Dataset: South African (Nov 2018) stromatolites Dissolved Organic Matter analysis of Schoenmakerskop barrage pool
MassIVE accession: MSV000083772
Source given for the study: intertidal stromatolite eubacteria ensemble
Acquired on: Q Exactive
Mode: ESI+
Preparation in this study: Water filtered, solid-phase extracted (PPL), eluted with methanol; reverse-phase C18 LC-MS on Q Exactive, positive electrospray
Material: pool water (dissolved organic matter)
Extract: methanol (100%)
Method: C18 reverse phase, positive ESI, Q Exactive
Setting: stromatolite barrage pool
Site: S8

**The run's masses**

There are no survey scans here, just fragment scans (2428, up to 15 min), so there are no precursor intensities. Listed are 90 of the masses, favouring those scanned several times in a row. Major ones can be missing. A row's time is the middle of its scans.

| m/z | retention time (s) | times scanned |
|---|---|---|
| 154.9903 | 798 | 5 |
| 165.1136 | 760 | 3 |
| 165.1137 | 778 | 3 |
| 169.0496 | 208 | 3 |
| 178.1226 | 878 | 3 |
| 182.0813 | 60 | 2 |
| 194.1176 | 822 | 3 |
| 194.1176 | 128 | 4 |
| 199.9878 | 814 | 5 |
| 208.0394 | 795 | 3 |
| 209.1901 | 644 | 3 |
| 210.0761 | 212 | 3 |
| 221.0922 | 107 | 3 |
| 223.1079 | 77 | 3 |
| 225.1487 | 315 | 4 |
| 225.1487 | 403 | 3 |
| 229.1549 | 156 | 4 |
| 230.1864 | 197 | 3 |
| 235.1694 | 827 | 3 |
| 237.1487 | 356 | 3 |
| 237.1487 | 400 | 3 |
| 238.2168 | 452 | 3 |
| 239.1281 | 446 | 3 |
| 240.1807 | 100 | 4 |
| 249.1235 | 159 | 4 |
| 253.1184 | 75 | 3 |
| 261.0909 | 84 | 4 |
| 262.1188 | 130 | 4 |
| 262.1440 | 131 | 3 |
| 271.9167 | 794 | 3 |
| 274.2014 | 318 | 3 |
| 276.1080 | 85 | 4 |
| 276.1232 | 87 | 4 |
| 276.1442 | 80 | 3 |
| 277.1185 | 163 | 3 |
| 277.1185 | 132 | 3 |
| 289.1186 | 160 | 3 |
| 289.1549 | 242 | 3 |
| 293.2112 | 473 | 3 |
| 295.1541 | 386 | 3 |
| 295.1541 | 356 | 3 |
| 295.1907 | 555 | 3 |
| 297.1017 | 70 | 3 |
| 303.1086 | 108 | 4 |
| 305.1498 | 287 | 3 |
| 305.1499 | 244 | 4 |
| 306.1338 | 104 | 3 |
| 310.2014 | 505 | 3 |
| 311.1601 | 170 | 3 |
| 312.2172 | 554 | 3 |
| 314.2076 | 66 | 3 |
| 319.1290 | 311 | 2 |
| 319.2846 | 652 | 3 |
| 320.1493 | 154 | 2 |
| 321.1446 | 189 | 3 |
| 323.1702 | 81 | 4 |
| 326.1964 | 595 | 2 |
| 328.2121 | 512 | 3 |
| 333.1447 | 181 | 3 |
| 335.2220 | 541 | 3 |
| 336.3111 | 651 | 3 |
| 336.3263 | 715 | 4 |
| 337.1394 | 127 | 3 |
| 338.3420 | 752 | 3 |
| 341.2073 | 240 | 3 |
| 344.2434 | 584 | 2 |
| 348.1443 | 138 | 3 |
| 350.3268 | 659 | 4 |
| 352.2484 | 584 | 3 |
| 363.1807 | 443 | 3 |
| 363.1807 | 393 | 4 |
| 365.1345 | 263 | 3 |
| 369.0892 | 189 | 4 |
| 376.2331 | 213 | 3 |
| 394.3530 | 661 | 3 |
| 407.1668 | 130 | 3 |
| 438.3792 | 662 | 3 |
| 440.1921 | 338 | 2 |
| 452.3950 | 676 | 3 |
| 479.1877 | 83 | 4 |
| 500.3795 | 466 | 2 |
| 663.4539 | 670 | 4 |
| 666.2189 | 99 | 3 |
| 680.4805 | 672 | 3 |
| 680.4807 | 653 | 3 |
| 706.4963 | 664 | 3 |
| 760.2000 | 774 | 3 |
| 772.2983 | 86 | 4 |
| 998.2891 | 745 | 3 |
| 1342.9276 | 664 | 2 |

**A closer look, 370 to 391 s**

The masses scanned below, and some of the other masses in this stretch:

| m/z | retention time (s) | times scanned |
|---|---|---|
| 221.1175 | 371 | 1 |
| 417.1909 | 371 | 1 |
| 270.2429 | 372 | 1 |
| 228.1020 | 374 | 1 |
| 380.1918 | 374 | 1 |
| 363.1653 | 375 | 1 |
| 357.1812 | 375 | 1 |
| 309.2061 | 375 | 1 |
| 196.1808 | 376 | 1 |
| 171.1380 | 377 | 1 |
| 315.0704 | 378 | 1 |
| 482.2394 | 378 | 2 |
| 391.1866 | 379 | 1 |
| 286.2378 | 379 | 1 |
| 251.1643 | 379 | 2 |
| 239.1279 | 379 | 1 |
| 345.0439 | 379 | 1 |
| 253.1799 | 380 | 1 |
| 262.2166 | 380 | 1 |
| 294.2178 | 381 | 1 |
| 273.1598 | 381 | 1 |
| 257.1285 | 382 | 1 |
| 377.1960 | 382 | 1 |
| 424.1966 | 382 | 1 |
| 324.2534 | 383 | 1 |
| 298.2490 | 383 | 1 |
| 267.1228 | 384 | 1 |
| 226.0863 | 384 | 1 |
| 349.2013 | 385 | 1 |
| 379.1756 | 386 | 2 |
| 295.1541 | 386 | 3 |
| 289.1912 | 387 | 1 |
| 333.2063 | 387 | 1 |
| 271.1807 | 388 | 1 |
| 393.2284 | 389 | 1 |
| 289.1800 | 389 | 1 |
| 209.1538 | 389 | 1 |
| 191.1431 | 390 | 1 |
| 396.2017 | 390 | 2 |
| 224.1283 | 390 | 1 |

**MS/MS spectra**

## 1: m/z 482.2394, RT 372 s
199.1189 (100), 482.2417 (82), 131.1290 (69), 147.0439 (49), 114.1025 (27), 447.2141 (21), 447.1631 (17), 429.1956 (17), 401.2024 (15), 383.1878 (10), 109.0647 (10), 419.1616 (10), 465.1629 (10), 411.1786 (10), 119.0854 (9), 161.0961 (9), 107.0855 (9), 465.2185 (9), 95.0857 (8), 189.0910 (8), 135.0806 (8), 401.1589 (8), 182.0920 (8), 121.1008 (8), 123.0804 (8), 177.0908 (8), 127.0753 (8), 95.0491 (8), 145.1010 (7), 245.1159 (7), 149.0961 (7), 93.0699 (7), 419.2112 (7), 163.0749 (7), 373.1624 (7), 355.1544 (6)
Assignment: Small ions: 149.0961 C10H13O+, 145.1010 C11H13+, 135.0806 C9H11O+, 131.1290 C5H15N4+, 127.0753 C7H11O2+, 123.0804 C8H11O+, 119.0854 C9H11+, 114.1025 C5H12N3+, 109.0647 C7H9O+, 107.0855 C8H11+, 95.0857 C7H11+, 95.0491 C6H7O+, 93.0699 C7H9+. No formula scored well. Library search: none.

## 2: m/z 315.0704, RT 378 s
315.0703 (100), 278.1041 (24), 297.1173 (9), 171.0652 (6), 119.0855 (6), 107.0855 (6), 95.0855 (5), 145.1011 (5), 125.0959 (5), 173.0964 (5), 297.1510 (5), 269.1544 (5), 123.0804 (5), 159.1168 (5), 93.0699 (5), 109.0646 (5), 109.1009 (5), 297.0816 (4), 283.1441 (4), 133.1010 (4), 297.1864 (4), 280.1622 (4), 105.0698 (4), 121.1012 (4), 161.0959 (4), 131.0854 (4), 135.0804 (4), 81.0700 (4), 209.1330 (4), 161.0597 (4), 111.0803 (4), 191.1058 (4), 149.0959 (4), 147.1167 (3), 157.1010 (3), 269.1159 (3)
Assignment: Small ions: 171.0652 C8H11O4+, 157.1010 C12H13+, 145.1011 C11H13+, 135.0804 C9H11O+, 131.0854 C10H11+, 125.0959 C8H13O+, 123.0804 C8H11O+, 119.0855 C9H11+, 111.0803 C7H11O+, 109.1009 C8H13+, 109.0646 C7H9O+, 107.0855 C8H11+, 105.0698 C8H9+, 95.0855 C7H11+, 93.0699 C7H9+, 81.0700 C6H9+. No formula scored well. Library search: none.

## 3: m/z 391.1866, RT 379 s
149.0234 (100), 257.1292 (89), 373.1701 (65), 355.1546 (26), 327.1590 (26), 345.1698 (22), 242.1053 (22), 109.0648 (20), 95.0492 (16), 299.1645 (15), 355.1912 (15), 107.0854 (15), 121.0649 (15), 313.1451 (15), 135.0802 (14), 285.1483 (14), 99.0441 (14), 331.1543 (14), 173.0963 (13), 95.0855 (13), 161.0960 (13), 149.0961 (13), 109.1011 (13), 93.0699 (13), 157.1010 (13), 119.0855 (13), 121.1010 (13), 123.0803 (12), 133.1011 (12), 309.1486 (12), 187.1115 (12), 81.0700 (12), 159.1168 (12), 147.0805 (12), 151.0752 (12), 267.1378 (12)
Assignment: Likely formula C20H26N2O6 ([M+H]+, ion C20H27N2O6+). This scan alone may not settle the call. Estimated probability 0.72.
Annotated peaks: 81.0700 = C6H9+; 93.0699 = C7H9+; 95.0492 = C6H7O+; 95.0855 = C7H11+; 99.0441 = C5H7O2+; 107.0854 = C8H11+; 109.0648 = C7H9O+; 109.1011 = C8H13+; 119.0855 = C9H11+; 121.0649 = C8H9O+; 123.0803 = C8H11O+; 135.0802 = C9H11O+; 147.0805 = C10H11O+; 149.0234 = C8H5O3+; 149.0961 = C10H13O+; 151.0752 = C9H11O2+; 157.1010 = C12H13+; 159.1168 = C12H15+; 161.0960 = C11H13O+; 173.0963 = C12H13O+; 187.1115 = C13H15O+; 242.1053 = C14H14N2O2+•; 257.1292 = C15H17N2O2+; 267.1378 = C18H19O2+; 285.1483 = C18H21O3+; 299.1645 = C19H23O3+; 331.1543 = C19H23O5+

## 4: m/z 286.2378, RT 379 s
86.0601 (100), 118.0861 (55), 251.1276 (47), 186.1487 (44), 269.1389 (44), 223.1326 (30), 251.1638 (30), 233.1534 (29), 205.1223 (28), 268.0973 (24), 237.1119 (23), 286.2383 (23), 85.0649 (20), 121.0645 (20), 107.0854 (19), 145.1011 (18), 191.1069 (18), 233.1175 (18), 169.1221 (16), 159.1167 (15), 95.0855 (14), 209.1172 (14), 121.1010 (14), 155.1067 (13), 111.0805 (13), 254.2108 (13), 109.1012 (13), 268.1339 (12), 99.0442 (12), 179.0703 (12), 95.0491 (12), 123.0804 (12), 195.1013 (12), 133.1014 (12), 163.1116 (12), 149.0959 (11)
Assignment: Likely formula C16H31NO3 ([M+H]+, ion C16H32NO3+). Estimated probability 0.77.
Annotated peaks: 85.0649 = C5H9O+; 86.0601 = C4H8NO+; 95.0491 = C6H7O+; 95.0855 = C7H11+; 99.0442 = C5H7O2+; 107.0854 = C8H11+; 109.1012 = C8H13+; 111.0805 = C7H11O+; 118.0861 = C5H12NO2+; 121.0645 = C8H9O+; 123.0804 = C8H11O+; 145.1011 = C11H13+; 149.0959 = C10H13O+; 155.1067 = C9H15O2+; 169.1221 = C10H17O2+; 186.1487 = C10H20NO2+; 254.2108 = C15H28NO2+; 286.2383 = C16H32NO3+ precursor

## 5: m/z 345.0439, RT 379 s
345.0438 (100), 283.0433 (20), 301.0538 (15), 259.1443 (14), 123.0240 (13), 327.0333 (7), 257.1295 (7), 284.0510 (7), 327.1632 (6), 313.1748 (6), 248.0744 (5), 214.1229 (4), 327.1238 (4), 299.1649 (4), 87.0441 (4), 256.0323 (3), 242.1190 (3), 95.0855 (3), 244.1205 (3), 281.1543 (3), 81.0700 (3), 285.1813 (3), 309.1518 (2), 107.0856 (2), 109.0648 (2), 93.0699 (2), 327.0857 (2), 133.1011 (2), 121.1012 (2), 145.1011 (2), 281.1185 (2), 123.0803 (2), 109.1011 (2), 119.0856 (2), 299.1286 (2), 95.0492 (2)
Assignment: Tentative composition C17H11ClFN2O3+. This scan alone may not settle the call.

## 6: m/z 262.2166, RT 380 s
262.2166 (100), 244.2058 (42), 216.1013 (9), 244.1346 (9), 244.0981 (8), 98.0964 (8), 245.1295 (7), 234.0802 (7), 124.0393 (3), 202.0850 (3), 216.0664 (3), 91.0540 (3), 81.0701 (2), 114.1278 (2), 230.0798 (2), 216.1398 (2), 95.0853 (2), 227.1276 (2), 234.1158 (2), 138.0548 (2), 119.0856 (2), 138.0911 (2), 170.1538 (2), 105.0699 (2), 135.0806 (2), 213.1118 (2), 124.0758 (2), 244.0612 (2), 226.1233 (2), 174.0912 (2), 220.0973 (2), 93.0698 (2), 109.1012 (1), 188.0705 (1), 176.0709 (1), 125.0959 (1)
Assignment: Tentative composition C17H28NO+. Estimated probability 0.59.
Annotated peaks: 81.0701 = C6H9+; 91.0540 = C7H7+; 95.0853 = C7H11+; 98.0964 = C6H12N+; 105.0699 = C8H9+; 114.1278 = C7H16N+; 119.0856 = C9H11+; 135.0806 = C9H11O+; 138.0911 = C8H12NO+; 170.1538 = C10H20NO+; 244.2058 = C17H26N+; 262.2166 = C17H28NO+ precursor

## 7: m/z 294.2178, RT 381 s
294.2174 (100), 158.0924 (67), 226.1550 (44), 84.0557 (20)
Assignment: Mass differences fit C5H8 to 226.1550. Formula candidates: C16H28N3O2+ 0.83. If C16H28N3O2+: assigned product ions: 226.1550 C11H20N3O2+, 158.0924 C6H12N3O2+, 84.0557 C3H6N3+. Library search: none.

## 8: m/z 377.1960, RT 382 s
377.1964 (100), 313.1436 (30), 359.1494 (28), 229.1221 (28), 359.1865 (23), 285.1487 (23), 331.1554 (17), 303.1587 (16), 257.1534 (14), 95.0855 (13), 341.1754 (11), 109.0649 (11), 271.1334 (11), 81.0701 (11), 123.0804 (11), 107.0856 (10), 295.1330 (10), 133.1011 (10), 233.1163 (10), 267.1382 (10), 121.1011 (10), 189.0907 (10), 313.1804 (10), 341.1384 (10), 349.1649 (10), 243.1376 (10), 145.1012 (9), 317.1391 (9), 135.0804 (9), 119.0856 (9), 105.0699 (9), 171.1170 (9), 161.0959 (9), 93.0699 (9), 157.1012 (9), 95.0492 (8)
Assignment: Likely formula C21H28O6 ([M+H]+, ion C21H29O6+). Estimated probability 0.81.
Annotated peaks: 81.0701 = C6H9+; 93.0699 = C7H9+; 95.0492 = C6H7O+; 95.0855 = C7H11+; 105.0699 = C8H9+; 107.0856 = C8H11+; 109.0649 = C7H9O+; 119.0856 = C9H11+; 123.0804 = C8H11O+; 135.0804 = C9H11O+; 145.1012 = C11H13+; 157.1012 = C12H13+; 161.0959 = C11H13O+; 171.1170 = C13H15+; 189.0907 = C12H13O2+; 229.1221 = C15H17O2+; 233.1163 = C14H17O3+; 243.1376 = C16H19O2+; 257.1534 = C17H21O2+; 267.1382 = C18H19O2+; 271.1334 = C17H19O3+; 285.1487 = C18H21O3+; 295.1330 = C19H19O3+; 303.1587 = C18H23O4+; 313.1436 = C19H21O4+; 313.1804 = C20H25O3+; 317.1391 = C18H21O5+; 341.1754 = C21H25O4+; 349.1649 = C19H25O6+; 377.1964 = C21H29O6+ precursor

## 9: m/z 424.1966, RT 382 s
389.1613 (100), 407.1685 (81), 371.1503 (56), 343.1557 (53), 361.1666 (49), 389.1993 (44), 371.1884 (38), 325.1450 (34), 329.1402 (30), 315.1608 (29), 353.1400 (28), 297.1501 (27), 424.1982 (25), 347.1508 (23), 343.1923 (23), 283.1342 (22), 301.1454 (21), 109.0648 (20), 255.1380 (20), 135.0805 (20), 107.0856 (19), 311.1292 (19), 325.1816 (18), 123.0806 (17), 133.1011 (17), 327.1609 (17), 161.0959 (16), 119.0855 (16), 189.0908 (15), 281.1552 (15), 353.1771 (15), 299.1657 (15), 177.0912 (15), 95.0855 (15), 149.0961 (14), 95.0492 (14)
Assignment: Likely formula C21H26O8 ([M+NH4]+, ion C21H30NO8+).

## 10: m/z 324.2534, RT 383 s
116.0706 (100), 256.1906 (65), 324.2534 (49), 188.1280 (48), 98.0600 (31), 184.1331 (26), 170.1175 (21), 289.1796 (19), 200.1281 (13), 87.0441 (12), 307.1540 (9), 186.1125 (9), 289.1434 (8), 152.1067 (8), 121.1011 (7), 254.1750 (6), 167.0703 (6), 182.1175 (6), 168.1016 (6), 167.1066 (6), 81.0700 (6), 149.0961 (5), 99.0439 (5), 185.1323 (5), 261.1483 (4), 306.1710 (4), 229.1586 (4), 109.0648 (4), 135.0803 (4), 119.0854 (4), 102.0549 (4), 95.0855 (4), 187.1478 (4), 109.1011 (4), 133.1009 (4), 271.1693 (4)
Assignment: Tentative composition C19H34NO3+. Estimated probability 0.82.
Annotated peaks: 81.0700 = C6H9+; 87.0441 = C4H7O2+; 98.0600 = C5H8NO+; 99.0439 = C5H7O2+; 102.0549 = C4H8NO2+; 109.0648 = C7H9O+; 116.0706 = C5H10NO2+; 119.0854 = C9H11+; 135.0803 = C9H11O+; 149.0961 = C10H13O+; 152.1067 = C9H14NO+; 167.0703 = C9H11O3+; 167.1066 = C10H15O2+; 168.1016 = C9H14NO2+; 170.1175 = C9H16NO2+; 182.1175 = C10H16NO2+; 184.1331 = C10H18NO2+; 186.1125 = C9H16NO3+; 188.1280 = C9H18NO3+; 200.1281 = C10H18NO3+; 229.1586 = C16H21O+; 254.1750 = C14H24NO3+; 256.1906 = C14H26NO3+; 324.2534 = C19H34NO3+ precursor

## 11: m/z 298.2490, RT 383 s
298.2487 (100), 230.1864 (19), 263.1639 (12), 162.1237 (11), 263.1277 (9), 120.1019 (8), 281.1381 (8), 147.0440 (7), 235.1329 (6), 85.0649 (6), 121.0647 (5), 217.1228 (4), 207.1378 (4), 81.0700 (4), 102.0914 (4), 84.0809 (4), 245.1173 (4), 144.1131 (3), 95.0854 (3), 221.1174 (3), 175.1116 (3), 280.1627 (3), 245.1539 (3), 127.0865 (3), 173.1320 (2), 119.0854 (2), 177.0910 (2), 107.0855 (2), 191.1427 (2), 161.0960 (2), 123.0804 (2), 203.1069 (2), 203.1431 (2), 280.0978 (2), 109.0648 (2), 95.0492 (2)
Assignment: Mass differences fit C5H8 to 230.1864. Small ions: 162.1237 C6H16N3O2+, 144.1131 C6H14N3O+, 127.0865 C6H11N2O+, 123.0804 C8H11O+, 120.1019 C5H14NO2+, 119.0854 C9H11+, 109.0648 C7H9O+, 107.0855 C8H11+, 102.0914 C5H12NO+, 95.0854 C7H11+, 95.0492 C6H7O+, 85.0649 C5H9O+, 84.0809 C5H10N+, 81.0700 C6H9+. No formula scored well. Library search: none.

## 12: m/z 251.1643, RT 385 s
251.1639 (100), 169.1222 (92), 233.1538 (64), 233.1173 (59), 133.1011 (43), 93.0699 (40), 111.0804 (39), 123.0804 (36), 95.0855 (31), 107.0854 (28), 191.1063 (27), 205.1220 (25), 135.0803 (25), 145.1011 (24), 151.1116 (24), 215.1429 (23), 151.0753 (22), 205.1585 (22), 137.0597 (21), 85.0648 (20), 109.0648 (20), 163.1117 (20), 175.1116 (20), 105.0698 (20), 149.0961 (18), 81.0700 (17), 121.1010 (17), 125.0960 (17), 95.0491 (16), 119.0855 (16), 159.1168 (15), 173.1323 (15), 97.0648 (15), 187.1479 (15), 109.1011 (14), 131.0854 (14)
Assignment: Likely formula C15H22O3 ([M+H]+, ion C15H23O3+). Estimated probability 0.83.
Annotated peaks: 81.0700 = C6H9+; 85.0648 = C5H9O+; 93.0699 = C7H9+; 95.0491 = C6H7O+; 95.0855 = C7H11+; 97.0648 = C6H9O+; 105.0698 = C8H9+; 107.0854 = C8H11+; 109.0648 = C7H9O+; 109.1011 = C8H13+; 111.0804 = C7H11O+; 119.0855 = C9H11+; 123.0804 = C8H11O+; 125.0960 = C8H13O+; 131.0854 = C10H11+; 135.0803 = C9H11O+; 137.0597 = C8H9O2+; 145.1011 = C11H13+; 149.0961 = C10H13O+; 151.0753 = C9H11O2+; 151.1116 = C10H15O+; 159.1168 = C12H15+; 163.1117 = C11H15O+; 169.1222 = C10H17O2+; 173.1323 = C13H17+; 175.1116 = C12H15O+; 187.1479 = C14H19+; 191.1063 = C12H15O2+; 205.1220 = C13H17O2+; 205.1585 = C14H21O+; 215.1429 = C15H19O+; 233.1538 = C15H21O2+; 251.1639 = C15H23O3+ precursor

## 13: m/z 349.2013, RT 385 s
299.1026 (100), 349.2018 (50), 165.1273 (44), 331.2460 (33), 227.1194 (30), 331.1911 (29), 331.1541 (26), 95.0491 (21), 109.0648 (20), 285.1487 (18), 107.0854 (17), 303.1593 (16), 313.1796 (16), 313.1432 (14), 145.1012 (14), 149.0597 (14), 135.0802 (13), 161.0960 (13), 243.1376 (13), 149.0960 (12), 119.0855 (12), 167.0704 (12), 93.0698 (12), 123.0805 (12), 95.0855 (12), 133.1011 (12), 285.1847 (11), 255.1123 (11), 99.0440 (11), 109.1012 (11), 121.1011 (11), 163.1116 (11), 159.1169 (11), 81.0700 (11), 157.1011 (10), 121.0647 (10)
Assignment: Ion formula C20H29O5+; adduct and structure open. Estimated probability 1.00.
Annotated peaks: 81.0700 = C6H9+; 93.0698 = C7H9+; 95.0491 = C6H7O+; 95.0855 = C7H11+; 99.0440 = C5H7O2+; 107.0854 = C8H11+; 109.0648 = C7H9O+; 109.1012 = C8H13+; 119.0855 = C9H11+; 121.0647 = C8H9O+; 123.0805 = C8H11O+; 135.0802 = C9H11O+; 145.1012 = C11H13+; 149.0597 = C9H9O2+; 149.0960 = C10H13O+; 157.1011 = C12H13+; 159.1169 = C12H15+; 161.0960 = C11H13O+; 163.1116 = C11H15O+; 165.1273 = C11H17O+; 167.0704 = C9H11O3+; 243.1376 = C16H19O2+; 285.1487 = C18H21O3+; 285.1847 = C19H25O2+; 303.1593 = C18H23O4+; 313.1796 = C20H25O3+; 331.1911 = C20H27O4+; 349.2018 = C20H29O5+ precursor

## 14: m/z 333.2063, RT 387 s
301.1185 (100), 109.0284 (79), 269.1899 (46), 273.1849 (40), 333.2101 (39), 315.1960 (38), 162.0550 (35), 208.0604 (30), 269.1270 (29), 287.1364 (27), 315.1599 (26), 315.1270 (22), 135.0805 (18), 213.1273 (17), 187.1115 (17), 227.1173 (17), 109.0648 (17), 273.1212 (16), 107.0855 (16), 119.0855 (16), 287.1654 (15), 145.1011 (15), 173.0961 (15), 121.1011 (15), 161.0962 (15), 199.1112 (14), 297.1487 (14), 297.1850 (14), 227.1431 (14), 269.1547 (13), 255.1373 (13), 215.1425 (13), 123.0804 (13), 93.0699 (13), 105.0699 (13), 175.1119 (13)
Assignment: Likely formula C20H28O4 ([M+H]+, ion C20H29O4+). Estimated probability 0.77.
Annotated peaks: 93.0699 = C7H9+; 105.0699 = C8H9+; 107.0855 = C8H11+; 109.0284 = C6H5O2+; 109.0648 = C7H9O+; 119.0855 = C9H11+; 123.0804 = C8H11O+; 135.0805 = C9H11O+; 145.1011 = C11H13+; 161.0962 = C11H13O+; 173.0961 = C12H13O+; 175.1119 = C12H15O+; 187.1115 = C13H15O+; 199.1112 = C14H15O+; 213.1273 = C15H17O+; 215.1425 = C15H19O+; 227.1431 = C16H19O+; 255.1373 = C17H19O2+; 269.1899 = C19H25O+; 273.1849 = C18H25O2+; 297.1850 = C20H25O2+; 315.1960 = C20H27O3+

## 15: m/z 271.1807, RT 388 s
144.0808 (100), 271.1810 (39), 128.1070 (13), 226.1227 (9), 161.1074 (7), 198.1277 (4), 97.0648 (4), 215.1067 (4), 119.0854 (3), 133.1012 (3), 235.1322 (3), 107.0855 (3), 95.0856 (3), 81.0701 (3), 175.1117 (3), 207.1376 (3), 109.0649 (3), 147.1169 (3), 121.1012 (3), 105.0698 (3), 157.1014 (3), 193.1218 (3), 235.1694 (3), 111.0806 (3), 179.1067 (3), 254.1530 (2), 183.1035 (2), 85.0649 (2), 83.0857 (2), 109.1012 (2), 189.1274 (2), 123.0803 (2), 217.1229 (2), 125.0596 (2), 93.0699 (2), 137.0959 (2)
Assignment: Ion formula C17H23N2O+; adduct and structure open. Estimated probability 1.00. Likely class: Indoles and derivatives.
Annotated peaks: 128.1070 = C7H14NO+; 144.0808 = C10H10N+; 161.1074 = C10H13N2+; 198.1277 = C14H16N+; 226.1227 = C15H16NO+; 271.1810 = C17H23N2O+ precursor

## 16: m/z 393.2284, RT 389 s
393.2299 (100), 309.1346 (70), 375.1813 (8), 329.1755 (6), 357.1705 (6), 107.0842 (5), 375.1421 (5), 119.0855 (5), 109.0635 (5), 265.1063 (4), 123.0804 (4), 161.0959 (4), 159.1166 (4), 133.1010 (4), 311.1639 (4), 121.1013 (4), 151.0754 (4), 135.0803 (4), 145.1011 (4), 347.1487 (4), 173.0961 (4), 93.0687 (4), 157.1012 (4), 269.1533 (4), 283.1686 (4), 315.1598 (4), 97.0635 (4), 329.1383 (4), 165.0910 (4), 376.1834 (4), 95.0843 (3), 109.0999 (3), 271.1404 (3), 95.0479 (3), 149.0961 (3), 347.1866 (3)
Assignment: Small ions: 159.1166 C12H15+, 157.1012 C12H13+, 151.0754 C9H11O2+, 145.1011 C11H13+, 135.0803 C9H11O+, 123.0804 C8H11O+, 119.0855 C9H11+. Formula candidates: C23H29N4O2+ 0.20. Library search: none.

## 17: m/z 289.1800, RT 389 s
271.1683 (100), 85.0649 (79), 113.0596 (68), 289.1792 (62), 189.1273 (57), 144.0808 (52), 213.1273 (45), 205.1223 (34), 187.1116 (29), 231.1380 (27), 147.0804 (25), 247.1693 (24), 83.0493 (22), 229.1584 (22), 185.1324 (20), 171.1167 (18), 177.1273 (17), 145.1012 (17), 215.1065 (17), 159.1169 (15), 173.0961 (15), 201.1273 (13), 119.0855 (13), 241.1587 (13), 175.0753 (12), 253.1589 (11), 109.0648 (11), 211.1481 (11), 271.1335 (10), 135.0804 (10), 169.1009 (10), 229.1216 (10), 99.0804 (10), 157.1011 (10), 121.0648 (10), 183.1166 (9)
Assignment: Ion formula C18H25O3+; adduct and structure open. Estimated probability 0.99.
Annotated peaks: 83.0493 = C5H7O+; 85.0649 = C5H9O+; 99.0804 = C6H11O+; 109.0648 = C7H9O+; 113.0596 = C6H9O2+; 119.0855 = C9H11+; 121.0648 = C8H9O+; 135.0804 = C9H11O+; 145.1012 = C11H13+; 147.0804 = C10H11O+; 157.1011 = C12H13+; 159.1169 = C12H15+; 169.1009 = C13H13+; 171.1167 = C13H15+; 173.0961 = C12H13O+; 175.0753 = C11H11O2+; 177.1273 = C12H17O+; 183.1166 = C14H15+; 185.1324 = C14H17+; 187.1116 = C13H15O+; 189.1273 = C13H17O+; 201.1273 = C14H17O+; 205.1223 = C13H17O2+; 211.1481 = C16H19+; 213.1273 = C15H17O+; 215.1065 = C14H15O2+; 229.1216 = C15H17O2+; 229.1584 = C16H21O+; 231.1380 = C15H19O2+; 241.1587 = C17H21O+; 247.1693 = C16H23O2+; 253.1589 = C18H21O+; 271.1683 = C18H23O2+; 289.1792 = C18H25O3+ precursor

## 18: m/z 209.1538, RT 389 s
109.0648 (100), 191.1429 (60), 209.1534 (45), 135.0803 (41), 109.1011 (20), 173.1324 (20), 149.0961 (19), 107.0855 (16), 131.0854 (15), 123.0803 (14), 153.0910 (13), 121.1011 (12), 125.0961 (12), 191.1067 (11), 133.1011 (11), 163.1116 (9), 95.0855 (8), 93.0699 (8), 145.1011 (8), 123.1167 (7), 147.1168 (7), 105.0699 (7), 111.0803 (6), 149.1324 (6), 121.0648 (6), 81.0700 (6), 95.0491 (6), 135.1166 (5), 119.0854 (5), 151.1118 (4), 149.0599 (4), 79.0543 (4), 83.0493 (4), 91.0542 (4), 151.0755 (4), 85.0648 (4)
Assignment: Ion formula C13H21O2+; adduct and structure open. Estimated probability 1.00.
Annotated peaks: 81.0700 = C6H9+; 93.0699 = C7H9+; 95.0491 = C6H7O+; 95.0855 = C7H11+; 105.0699 = C8H9+; 107.0855 = C8H11+; 109.0648 = C7H9O+; 109.1011 = C8H13+; 111.0803 = C7H11O+; 119.0854 = C9H11+; 121.0648 = C8H9O+; 123.0803 = C8H11O+; 123.1167 = C9H15+; 125.0961 = C8H13O+; 131.0854 = C10H11+; 135.0803 = C9H11O+; 135.1166 = C10H15+; 145.1011 = C11H13+; 147.1168 = C11H15+; 149.0961 = C10H13O+; 149.1324 = C11H17+; 151.1118 = C10H15O+; 153.0910 = C9H13O2+; 163.1116 = C11H15O+; 173.1324 = C13H17+; 191.1429 = C13H19O+; 209.1534 = C13H21O2+ precursor

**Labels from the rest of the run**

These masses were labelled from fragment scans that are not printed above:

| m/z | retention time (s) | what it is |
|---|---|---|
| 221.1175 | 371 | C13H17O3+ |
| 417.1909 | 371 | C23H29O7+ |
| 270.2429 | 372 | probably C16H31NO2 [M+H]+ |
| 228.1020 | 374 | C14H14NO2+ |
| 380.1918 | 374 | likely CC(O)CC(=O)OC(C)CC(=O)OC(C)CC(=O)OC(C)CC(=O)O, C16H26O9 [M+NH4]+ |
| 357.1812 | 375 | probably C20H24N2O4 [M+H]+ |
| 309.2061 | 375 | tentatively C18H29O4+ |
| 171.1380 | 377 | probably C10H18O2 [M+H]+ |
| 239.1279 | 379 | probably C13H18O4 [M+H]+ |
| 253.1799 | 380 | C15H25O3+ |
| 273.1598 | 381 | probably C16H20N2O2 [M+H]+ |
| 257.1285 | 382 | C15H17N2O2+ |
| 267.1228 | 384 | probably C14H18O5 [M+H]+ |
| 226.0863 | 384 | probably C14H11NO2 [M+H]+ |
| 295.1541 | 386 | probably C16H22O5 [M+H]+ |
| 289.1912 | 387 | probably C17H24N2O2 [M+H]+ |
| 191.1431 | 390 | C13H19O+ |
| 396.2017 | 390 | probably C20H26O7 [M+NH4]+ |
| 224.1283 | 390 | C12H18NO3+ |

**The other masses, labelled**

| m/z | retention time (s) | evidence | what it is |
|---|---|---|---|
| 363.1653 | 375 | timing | probably [M+H]+ of the molecule that gives 380.1918 (C16H26O9) |
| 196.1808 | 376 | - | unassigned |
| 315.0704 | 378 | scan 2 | unassigned |
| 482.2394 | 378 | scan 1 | unassigned |
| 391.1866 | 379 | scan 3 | probably C20H26N2O6 [M+H]+ |
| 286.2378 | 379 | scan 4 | probably C16H31NO3 [M+H]+ |
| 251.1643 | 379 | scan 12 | probably C15H22O3 [M+H]+ |
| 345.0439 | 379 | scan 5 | tentatively C17H11ClFN2O3+ |
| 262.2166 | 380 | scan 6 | tentatively C17H28NO+ |
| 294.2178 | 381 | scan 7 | unassigned |
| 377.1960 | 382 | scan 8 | probably C21H28O6 [M+H]+ |
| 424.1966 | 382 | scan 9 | probably C21H26O8 [M+NH4]+ |
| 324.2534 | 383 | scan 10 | tentatively C19H34NO3+ |
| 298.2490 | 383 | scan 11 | unassigned |
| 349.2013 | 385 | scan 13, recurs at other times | C20H29O5+ (perhaps background, or a peak's tail) |
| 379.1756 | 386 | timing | probably [M+H]+ of the molecule that gives 396.2017 (C20H26O7) |
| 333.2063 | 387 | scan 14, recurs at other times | probably C20H28O4 [M+H]+ (perhaps background, or a peak's tail) |
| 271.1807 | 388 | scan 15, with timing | probably [M+H-H2O]+ of the molecule that gives 289.1912 (C17H24N2O2) |
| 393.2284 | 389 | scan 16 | unassigned |
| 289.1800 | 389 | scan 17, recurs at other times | C18H25O3+ (perhaps background, or a peak's tail) |
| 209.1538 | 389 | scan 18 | C13H21O2+ |

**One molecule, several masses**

- At 374 s, 2 masses probably come from one molecule, likely CC(O)CC(=O)OC(C)CC(=O)OC(C)CC(=O)OC(C)CC(=O)O (C16H26O9): 380.1918 [M+NH4]+ and 363.1653 [M+H]+.
- At 387 s, 2 masses probably come from one molecule, C17H24N2O2: 289.1912 [M+H]+ and 271.1807 [M+H-H2O]+.
- At 390 s, 2 masses probably come from one molecule, C20H26O7: 396.2017 [M+NH4]+ and 379.1756 [M+H]+.